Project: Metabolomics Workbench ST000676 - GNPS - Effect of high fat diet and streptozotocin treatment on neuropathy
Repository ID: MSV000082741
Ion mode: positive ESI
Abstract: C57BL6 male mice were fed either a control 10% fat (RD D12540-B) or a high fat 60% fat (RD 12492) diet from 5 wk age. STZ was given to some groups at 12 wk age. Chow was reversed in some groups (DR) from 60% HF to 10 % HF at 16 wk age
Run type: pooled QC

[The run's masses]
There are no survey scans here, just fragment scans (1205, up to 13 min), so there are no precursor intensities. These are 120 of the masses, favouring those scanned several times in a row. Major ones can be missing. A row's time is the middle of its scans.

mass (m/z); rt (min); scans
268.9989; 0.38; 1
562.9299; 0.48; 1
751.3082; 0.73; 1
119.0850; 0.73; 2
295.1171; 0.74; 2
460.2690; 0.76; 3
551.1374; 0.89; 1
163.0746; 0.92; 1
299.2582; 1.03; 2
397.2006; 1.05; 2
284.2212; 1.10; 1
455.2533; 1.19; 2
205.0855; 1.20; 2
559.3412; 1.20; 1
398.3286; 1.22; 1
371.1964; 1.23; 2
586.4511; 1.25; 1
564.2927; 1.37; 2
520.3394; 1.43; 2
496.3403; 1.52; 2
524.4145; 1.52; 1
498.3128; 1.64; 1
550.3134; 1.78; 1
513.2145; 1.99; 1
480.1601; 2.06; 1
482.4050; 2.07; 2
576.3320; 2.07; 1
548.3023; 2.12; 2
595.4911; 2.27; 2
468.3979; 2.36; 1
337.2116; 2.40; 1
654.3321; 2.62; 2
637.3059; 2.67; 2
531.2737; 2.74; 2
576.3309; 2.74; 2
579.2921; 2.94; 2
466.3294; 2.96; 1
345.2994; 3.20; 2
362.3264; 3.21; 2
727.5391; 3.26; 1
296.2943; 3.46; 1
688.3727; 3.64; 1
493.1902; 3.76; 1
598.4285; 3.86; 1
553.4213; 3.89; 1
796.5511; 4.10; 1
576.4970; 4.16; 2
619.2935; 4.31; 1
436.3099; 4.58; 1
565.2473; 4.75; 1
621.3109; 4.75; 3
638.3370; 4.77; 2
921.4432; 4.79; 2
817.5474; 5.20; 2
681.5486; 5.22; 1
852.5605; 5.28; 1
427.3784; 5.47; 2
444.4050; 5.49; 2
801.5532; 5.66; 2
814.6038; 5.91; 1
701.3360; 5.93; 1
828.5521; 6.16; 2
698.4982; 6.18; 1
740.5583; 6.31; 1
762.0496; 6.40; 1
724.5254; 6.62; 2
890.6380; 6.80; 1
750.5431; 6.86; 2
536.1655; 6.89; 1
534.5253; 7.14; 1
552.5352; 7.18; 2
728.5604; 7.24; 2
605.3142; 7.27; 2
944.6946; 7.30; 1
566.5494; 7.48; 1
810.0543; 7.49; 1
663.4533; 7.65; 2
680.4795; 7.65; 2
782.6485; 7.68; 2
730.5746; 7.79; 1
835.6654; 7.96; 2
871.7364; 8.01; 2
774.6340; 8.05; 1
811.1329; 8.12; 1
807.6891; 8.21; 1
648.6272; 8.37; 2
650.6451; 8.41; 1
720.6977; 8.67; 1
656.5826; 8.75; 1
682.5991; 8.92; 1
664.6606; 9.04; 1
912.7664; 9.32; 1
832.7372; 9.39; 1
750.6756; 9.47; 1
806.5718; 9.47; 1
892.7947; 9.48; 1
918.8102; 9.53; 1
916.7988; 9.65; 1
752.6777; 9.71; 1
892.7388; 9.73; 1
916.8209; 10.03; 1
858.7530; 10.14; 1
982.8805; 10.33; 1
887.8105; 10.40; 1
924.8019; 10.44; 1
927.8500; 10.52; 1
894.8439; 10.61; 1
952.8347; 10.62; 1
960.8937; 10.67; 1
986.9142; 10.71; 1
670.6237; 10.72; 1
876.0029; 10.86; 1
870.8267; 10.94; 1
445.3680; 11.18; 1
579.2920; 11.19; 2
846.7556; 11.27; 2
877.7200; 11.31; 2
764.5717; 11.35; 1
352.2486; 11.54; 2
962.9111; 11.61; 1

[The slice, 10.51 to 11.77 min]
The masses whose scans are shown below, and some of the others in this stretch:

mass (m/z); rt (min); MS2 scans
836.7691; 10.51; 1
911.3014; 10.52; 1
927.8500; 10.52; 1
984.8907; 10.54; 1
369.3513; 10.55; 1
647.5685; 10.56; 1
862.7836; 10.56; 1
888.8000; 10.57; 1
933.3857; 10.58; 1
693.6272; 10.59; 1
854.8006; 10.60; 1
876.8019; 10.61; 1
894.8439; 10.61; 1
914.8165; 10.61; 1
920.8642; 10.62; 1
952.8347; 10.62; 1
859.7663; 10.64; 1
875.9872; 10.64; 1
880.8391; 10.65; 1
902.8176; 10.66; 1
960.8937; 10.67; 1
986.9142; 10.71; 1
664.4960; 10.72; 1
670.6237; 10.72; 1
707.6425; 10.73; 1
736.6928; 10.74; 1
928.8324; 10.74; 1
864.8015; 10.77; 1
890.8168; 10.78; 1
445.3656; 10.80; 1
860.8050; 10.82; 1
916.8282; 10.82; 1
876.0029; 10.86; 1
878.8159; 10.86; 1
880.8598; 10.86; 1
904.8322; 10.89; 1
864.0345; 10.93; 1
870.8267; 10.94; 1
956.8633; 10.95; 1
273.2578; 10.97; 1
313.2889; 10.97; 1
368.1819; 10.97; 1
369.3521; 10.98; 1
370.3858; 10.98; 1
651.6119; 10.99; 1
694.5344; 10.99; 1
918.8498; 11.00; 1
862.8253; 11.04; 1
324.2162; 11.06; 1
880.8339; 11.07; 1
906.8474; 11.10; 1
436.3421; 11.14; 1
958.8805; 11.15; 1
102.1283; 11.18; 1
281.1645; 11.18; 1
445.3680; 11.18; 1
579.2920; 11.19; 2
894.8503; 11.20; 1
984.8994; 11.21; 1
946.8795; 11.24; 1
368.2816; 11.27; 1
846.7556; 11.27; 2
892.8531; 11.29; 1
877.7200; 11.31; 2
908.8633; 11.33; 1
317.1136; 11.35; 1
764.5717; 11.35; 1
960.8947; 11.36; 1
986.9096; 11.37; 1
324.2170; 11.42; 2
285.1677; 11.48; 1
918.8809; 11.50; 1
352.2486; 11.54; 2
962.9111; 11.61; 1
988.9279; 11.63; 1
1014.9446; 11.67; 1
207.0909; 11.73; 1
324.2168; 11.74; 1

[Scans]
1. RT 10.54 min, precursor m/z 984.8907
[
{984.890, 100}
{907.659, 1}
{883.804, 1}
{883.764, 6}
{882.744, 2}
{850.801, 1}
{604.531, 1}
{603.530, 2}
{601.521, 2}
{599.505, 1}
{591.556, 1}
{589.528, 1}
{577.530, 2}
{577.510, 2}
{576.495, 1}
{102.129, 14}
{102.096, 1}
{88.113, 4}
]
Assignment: Tentative composition C63H118NO6+. This scan alone may not settle the call.

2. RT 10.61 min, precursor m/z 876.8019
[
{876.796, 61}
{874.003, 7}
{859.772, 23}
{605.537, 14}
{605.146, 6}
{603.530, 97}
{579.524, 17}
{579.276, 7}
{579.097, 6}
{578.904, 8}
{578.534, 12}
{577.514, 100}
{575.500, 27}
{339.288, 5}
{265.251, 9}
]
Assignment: triacylglycerol; TG 52:2; C55H102O6; [M+NH4]+. Sum composition; the individual chains are not resolved.
Peak formulas, by exact mass: m/z 876.796 precursor | m/z 859.772 C55H103O6+ | m/z 605.537 C38H71NO4+• | m/z 603.530 C39H71O4+ | m/z 575.500 C37H67O4+ | m/z 339.288 C21H39O3+ | m/z 265.251 C18H33O+

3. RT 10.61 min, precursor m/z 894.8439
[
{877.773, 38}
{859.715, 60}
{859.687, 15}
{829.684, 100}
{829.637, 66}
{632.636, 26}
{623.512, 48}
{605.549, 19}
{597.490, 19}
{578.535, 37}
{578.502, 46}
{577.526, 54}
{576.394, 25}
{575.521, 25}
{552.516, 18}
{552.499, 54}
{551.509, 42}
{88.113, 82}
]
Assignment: Ion formula C56H112NO6+; adduct and structure open. This scan alone may not settle the call.

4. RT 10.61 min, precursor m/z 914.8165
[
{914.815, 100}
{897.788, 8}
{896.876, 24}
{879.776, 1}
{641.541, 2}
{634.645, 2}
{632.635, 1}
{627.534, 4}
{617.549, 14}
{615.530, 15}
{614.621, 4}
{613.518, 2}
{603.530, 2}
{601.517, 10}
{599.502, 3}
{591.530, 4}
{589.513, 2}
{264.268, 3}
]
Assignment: Lipid: TG 55:4 (C58H104O6, [M+NH4]+). Sum composition; the individual chains are not resolved.
Peak formulas, by exact mass: m/z 914.815 precursor | m/z 897.788 C58H105O6+ | m/z 879.776 C58H103O5+ | m/z 634.645 C42H84NO2+ | m/z 632.635 C42H82NO2+ | m/z 627.534 C41H71O4+ | m/z 617.549 C40H73O4+ | m/z 614.621 C42H80NO+ | m/z 613.518 C40H69O4+ | m/z 601.517 C39H69O4+ | m/z 599.502 C39H67O4+ | m/z 264.268 C18H34N+

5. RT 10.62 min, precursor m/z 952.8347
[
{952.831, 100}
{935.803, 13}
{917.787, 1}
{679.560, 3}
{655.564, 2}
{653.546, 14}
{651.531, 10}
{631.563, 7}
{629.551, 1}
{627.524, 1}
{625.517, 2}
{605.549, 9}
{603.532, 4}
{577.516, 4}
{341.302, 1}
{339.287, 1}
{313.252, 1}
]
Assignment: Lipid: TG 58:6 (C61H106O6, [M+NH4]+).
Peak formulas, by exact mass: m/z 952.831 precursor | m/z 935.803 C61H107O6+ | m/z 655.564 C43H75O4+ | m/z 653.546 C43H73O4+ | m/z 651.531 C43H71O4+ | m/z 631.563 C41H75O4+ | m/z 629.551 C41H73O4+ | m/z 625.517 C41H69O4+ | m/z 605.549 C39H73O4+ | m/z 603.532 C39H71O4+ | m/z 577.516 C37H69O4+ | m/z 339.287 C21H39O3+ | m/z 313.252 C22H33O+

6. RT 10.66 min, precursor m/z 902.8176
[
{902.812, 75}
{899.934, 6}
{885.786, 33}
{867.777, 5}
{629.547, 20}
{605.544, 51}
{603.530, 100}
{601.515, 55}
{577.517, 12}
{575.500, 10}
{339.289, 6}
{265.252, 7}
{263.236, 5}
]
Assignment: triacylglycerol; TG 54:3; C57H104O6; [M+NH4]+.
Peak formulas, by exact mass: m/z 902.812 precursor | m/z 885.786 C57H105O6+ | m/z 867.777 C57H103O5+ | m/z 629.547 C41H73O4+ | m/z 603.530 C39H71O4+ | m/z 601.515 C39H69O4+ | m/z 577.517 C37H69O4+ | m/z 575.500 C37H67O4+ | m/z 339.289 C21H39O3+ | m/z 265.252 C18H33O+ | m/z 263.236 C18H31O+

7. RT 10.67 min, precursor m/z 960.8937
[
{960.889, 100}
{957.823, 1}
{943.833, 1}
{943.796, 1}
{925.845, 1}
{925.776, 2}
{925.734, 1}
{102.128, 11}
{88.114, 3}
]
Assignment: Tentative composition C61H118NO6+. This scan alone may not settle the call.

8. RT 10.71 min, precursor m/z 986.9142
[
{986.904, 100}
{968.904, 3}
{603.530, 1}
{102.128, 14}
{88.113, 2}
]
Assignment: Tentative composition C63H120NO6+.
Peak formulas, by exact mass: m/z 986.904 precursor | m/z 968.904 C63H118NO5+ | m/z 603.530 C39H71O4+

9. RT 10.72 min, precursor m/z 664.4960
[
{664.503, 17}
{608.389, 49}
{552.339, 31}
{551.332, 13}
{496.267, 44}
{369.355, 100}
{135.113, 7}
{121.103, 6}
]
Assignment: Tentative composition C39H70NO5S+. This scan alone may not settle the call.

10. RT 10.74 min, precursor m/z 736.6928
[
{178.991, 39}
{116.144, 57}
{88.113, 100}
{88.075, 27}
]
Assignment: Small ions: 116.144 C7H18N+, 88.113 C5H14N+, 88.075 C4H10NO+. No formula scored well. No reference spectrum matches.

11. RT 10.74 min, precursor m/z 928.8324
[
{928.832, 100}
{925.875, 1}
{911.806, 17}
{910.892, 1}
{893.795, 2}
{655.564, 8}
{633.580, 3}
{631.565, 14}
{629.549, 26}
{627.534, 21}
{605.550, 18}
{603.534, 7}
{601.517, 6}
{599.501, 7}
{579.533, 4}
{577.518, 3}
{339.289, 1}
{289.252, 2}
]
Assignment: [M+NH4]+ of TG 56:4, C59H106O6 (rule-based lipid annotation).
Peak formulas, by exact mass: m/z 928.832 precursor | m/z 911.806 C59H107O6+ | m/z 893.795 C59H105O5+ | m/z 655.564 C43H75O4+ | m/z 633.580 C41H77O4+ | m/z 631.565 C41H75O4+ | m/z 629.549 C41H73O4+ | m/z 627.534 C41H71O4+ | m/z 605.550 C39H73O4+ | m/z 603.534 C39H71O4+ | m/z 601.517 C39H69O4+ | m/z 599.501 C39H67O4+ | m/z 579.533 C37H71O4+ | m/z 577.518 C37H69O4+ | m/z 339.289 C21H39O3+ | m/z 289.252 C20H33O+

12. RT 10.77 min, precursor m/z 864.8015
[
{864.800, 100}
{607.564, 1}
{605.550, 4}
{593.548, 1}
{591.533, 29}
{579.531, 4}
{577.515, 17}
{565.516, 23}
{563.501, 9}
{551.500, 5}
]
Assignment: Level 3: TG 51:1 | C54H102O6 | [M+NH4]+.
Peak formulas, by exact mass: m/z 864.800 precursor | m/z 607.564 C39H75O4+ | m/z 605.550 C39H73O4+ | m/z 593.548 C38H73O4+ | m/z 591.533 C38H71O4+ | m/z 579.531 C37H71O4+ | m/z 577.515 C37H69O4+ | m/z 565.516 C36H69O4+ | m/z 563.501 C36H67O4+ | m/z 551.500 C35H67O4+

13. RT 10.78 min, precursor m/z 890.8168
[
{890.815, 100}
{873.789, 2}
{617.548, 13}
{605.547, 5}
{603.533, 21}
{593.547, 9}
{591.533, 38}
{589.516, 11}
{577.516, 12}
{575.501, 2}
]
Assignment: Lipid: TG 53:2 (C56H104O6, [M+NH4]+).
Peak formulas, by exact mass: m/z 890.815 precursor | m/z 873.789 C56H105O6+ | m/z 617.548 C40H73O4+ | m/z 605.547 C39H73O4+ | m/z 603.533 C39H71O4+ | m/z 593.547 C38H73O4+ | m/z 591.533 C38H71O4+ | m/z 589.516 C38H69O4+ | m/z 577.516 C37H69O4+ | m/z 575.501 C37H67O4+

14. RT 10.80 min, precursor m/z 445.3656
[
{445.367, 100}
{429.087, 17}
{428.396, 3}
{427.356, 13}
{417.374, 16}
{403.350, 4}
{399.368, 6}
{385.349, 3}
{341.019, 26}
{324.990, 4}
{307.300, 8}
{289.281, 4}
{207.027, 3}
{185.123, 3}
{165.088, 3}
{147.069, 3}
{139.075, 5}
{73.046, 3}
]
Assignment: Likely siloxane background ion.

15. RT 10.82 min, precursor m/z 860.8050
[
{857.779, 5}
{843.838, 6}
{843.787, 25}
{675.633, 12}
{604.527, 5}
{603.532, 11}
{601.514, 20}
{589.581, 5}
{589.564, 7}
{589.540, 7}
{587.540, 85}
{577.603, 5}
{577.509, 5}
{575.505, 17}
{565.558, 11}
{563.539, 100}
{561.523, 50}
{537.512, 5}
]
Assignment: C55H106NO5+; most likely C55H102O5 as [M+NH4]+. No structure assigned. Class: Glycerolipids.
Peak formulas, by exact mass: m/z 604.527 C38H70NO4+ | m/z 603.532 C39H71O4+ | m/z 587.540 C39H71O3+ | m/z 575.505 C37H67O4+ | m/z 563.539 C37H71O3+ | m/z 561.523 C37H69O3+

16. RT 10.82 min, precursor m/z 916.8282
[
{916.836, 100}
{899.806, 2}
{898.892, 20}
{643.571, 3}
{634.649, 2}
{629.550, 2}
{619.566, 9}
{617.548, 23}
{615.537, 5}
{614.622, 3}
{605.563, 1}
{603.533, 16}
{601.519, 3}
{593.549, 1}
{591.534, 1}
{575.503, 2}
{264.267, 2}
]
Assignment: Lipid: TG 55:3 (C58H106O6, [M+NH4]+). Sum composition; the individual chains are not resolved.
Peak formulas, by exact mass: m/z 916.836 precursor | m/z 899.806 C58H107O6+ | m/z 634.649 C42H84NO2+ | m/z 629.550 C41H73O4+ | m/z 619.566 C40H75O4+ | m/z 617.548 C40H73O4+ | m/z 615.537 C40H71O4+ | m/z 614.622 C42H80NO+ | m/z 603.533 C39H71O4+ | m/z 601.519 C39H69O4+ | m/z 593.549 C38H73O4+ | m/z 591.534 C38H71O4+ | m/z 575.503 C37H67O4+ | m/z 264.267 C18H34N+

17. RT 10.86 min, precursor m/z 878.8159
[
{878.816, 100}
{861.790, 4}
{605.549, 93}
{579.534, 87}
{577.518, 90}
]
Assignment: triacylglycerol; TG 52:1; C55H104O6; [M+NH4]+.
Peak formulas, by exact mass: m/z 878.816 precursor | m/z 861.790 C55H105O6+ | m/z 605.549 C39H73O4+ | m/z 579.534 C37H71O4+ | m/z 577.518 C37H69O4+

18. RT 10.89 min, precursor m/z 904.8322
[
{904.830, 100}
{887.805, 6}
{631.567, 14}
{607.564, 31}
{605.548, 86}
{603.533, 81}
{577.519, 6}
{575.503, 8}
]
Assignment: Level 3: TG 54:2 | C57H106O6 | [M+NH4]+.
Peak formulas, by exact mass: m/z 904.830 precursor | m/z 887.805 C57H107O6+ | m/z 631.567 C41H75O4+ | m/z 607.564 C39H75O4+ | m/z 605.548 C39H73O4+ | m/z 603.533 C39H71O4+ | m/z 577.519 C37H69O4+ | m/z 575.503 C37H67O4+

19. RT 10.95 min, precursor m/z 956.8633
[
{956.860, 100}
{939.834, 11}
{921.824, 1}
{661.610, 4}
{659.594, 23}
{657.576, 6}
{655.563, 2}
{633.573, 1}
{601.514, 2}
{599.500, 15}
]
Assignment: [M+NH4]+ of TG 58:4, C61H110O6 (rule-based lipid annotation).
Peak formulas, by exact mass: m/z 956.860 precursor | m/z 939.834 C61H111O6+ | m/z 921.824 C61H109O5+ | m/z 661.610 C43H81O4+ | m/z 659.594 C43H79O4+ | m/z 655.563 C43H75O4+ | m/z 601.514 C39H69O4+ | m/z 599.500 C39H67O4+

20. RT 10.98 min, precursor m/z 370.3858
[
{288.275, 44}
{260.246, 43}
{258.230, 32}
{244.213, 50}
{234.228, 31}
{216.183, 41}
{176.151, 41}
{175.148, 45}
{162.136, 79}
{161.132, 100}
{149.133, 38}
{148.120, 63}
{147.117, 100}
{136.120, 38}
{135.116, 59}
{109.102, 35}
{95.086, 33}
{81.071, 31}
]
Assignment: Small ions: 161.132 C12H17+, 149.133 C11H17+, 147.117 C11H15+, 135.116 C10H15+, 109.102 C8H13+. No formula scored well. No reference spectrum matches.

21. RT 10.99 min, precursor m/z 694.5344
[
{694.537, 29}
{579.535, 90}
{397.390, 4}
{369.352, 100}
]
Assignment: C37H77NO8P+; most likely C37H73O8P as [M+NH4]+. No structure assigned. Class: Glycerophospholipids. This scan alone may not settle the call.
Peak formulas, by exact mass: m/z 694.537 precursor | m/z 369.352 C27H45+

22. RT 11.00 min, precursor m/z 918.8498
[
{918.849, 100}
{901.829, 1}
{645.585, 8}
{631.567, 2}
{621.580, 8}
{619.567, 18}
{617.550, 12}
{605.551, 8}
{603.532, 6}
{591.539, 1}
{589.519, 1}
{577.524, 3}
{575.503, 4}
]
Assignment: Lipid: TG 55:2 (C58H108O6, [M+NH4]+). Sum composition; the individual chains are not resolved.
Peak formulas, by exact mass: m/z 918.849 precursor | m/z 631.567 C41H75O4+ | m/z 621.580 C40H77O4+ | m/z 619.567 C40H75O4+ | m/z 617.550 C40H73O4+ | m/z 605.551 C39H73O4+ | m/z 603.532 C39H71O4+ | m/z 589.519 C38H69O4+ | m/z 575.503 C37H67O4+

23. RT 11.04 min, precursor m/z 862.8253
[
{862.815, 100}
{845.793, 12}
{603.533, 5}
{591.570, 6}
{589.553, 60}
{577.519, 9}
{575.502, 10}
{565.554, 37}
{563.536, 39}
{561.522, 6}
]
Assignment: C55H104O5, seen as [M+NH4]+: TG O-52:2. Belongs to ether triacylglycerol.
Peak formulas, by exact mass: m/z 862.815 precursor | m/z 589.553 C39H73O3+ | m/z 565.554 C37H73O3+ | m/z 563.536 C37H71O3+

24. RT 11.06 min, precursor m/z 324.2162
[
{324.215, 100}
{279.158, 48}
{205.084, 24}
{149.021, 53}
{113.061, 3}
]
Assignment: Tentative composition C18H30NO4+. This spectrum alone may not be enough to confirm it.

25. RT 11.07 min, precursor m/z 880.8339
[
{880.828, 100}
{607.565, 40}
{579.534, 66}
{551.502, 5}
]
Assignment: [M+NH4]+ of TG 52:0, C55H106O6 (rule-based lipid annotation).
Peak formulas, by exact mass: m/z 880.828 precursor | m/z 607.565 C39H75O4+ | m/z 579.534 C37H71O4+ | m/z 551.502 C35H67O4+

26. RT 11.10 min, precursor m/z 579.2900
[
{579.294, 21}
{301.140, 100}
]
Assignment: Ion formula C32H44NaO8+; adduct and structure open. This scan alone may not settle the call.
Peak formulas, by exact mass: m/z 579.294 precursor | m/z 301.140 C16H22NaO4+

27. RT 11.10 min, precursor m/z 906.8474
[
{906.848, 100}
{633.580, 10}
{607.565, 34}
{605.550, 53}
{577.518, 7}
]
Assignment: Level 3: TG 54:1 | C57H108O6 | [M+NH4]+.
Peak formulas, by exact mass: m/z 906.848 precursor | m/z 633.580 C41H77O4+ | m/z 607.565 C39H75O4+ | m/z 605.550 C39H73O4+ | m/z 577.518 C37H69O4+

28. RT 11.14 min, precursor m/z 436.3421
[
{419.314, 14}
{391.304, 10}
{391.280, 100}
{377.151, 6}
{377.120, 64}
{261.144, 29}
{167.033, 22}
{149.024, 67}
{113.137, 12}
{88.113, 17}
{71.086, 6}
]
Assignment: Precursor loses NH3 to 419.314. Small ions: 88.113 C5H14N+, 71.086 C5H11+. No formula scored well. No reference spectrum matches.

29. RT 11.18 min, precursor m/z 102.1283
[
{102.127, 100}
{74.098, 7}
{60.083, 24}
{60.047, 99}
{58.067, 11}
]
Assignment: Tentative composition C6H16N+. Much of the strong signal is not assigned to this ion.

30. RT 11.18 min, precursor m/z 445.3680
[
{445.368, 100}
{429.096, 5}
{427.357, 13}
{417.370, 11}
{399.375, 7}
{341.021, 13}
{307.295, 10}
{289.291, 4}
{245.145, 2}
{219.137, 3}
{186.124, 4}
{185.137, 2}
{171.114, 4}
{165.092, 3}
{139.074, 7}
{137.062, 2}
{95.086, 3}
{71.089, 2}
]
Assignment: Ion formula C29H49O3+; adduct and structure open.

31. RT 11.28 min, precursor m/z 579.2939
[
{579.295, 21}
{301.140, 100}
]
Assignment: Ion formula C32H44NaO8+; adduct and structure open. This scan alone may not settle the call.
Peak formulas, by exact mass: m/z 579.295 precursor | m/z 301.140 C16H22NaO4+

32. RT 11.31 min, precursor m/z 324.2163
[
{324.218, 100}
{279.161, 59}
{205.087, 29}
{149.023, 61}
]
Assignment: Tentative composition C18H30NO4+. This scan alone may not settle the call.

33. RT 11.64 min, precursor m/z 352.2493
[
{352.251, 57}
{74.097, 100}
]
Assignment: Small ions: 74.097 C4H12N+. Ranked ion formulas (unconfirmed): C20H34NO4+, score 0.49. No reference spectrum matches.

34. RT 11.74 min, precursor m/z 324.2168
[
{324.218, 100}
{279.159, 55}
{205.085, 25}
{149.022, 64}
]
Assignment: Ion formula C18H30NO4+; adduct and structure open. This scan alone may not settle the call.

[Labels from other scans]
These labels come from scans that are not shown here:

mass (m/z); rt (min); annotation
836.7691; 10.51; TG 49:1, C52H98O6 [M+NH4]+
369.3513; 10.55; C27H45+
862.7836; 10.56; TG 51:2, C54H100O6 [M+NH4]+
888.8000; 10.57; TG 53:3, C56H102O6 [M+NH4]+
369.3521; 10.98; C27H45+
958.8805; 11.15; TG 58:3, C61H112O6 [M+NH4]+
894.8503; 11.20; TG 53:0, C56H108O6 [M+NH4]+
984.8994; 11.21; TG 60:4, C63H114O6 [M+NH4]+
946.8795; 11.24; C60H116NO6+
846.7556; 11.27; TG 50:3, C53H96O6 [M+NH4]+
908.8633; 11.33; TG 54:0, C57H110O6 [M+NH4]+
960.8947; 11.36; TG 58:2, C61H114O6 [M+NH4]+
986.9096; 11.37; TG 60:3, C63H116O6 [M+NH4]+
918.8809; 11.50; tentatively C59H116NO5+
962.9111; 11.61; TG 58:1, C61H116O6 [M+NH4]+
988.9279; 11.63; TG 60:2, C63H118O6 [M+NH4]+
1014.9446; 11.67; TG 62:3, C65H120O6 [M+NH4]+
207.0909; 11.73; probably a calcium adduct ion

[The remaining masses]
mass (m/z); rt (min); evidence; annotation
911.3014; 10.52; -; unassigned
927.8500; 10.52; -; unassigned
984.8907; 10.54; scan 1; tentatively C63H118NO6+
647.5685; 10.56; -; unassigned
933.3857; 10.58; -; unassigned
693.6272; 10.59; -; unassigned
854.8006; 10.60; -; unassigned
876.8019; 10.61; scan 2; TG 52:2, C55H102O6 [M+NH4]+
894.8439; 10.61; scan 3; probably C56H112NO6+
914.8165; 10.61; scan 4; TG 55:4, C58H104O6 [M+NH4]+
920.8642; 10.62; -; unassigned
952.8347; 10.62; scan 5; TG 58:6, C61H106O6 [M+NH4]+
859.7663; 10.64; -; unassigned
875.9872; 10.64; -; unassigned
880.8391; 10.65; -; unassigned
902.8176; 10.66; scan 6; TG 54:3, C57H104O6 [M+NH4]+
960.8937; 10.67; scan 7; tentatively C61H118NO6+
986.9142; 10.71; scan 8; tentatively C63H120NO6+
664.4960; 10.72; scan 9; tentatively C39H70NO5S+
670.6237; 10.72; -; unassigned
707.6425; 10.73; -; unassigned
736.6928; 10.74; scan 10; unassigned
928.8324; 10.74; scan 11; TG 56:4, C59H106O6 [M+NH4]+
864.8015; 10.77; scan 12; TG 51:1, C54H102O6 [M+NH4]+
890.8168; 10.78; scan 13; TG 53:2, C56H104O6 [M+NH4]+
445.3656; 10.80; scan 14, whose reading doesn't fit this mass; unassigned
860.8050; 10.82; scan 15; probably C55H102O5 [M+NH4]+
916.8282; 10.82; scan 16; TG 55:3, C58H106O6 [M+NH4]+
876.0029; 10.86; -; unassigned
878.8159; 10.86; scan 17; TG 52:1, C55H104O6 [M+NH4]+
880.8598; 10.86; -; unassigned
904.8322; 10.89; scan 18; TG 54:2, C57H106O6 [M+NH4]+
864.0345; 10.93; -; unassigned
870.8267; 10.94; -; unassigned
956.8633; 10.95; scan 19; TG 58:4, C61H110O6 [M+NH4]+
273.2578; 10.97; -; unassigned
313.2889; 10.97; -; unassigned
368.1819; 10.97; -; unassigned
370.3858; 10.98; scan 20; unassigned
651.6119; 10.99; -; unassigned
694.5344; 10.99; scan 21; probably C37H73O8P [M+NH4]+
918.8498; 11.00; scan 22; TG 55:2, C58H108O6 [M+NH4]+
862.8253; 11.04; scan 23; putatively TG O-52:2, C55H104O5 [M+NH4]+
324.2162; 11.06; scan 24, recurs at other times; tentatively C18H30NO4+ (perhaps background, or a peak's tail)
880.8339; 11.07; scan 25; TG 52:0, C55H106O6 [M+NH4]+
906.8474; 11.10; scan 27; TG 54:1, C57H108O6 [M+NH4]+
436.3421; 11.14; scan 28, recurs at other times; unassigned (perhaps background, or a peak's tail)
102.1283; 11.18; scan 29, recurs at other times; tentatively C6H16N+ (the spectrum may be mixed) (perhaps background, or a peak's tail)
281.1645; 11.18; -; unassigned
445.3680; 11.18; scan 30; probably C29H49O3+
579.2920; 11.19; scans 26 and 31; probably C32H44NaO8+
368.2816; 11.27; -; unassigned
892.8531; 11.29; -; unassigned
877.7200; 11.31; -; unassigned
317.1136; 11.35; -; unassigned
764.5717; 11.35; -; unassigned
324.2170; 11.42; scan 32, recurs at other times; tentatively C18H30NO4+ (perhaps background, or a peak's tail)
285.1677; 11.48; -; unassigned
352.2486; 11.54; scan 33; unassigned
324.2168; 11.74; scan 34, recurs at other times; probably C18H30NO4+ (perhaps background, or a peak's tail)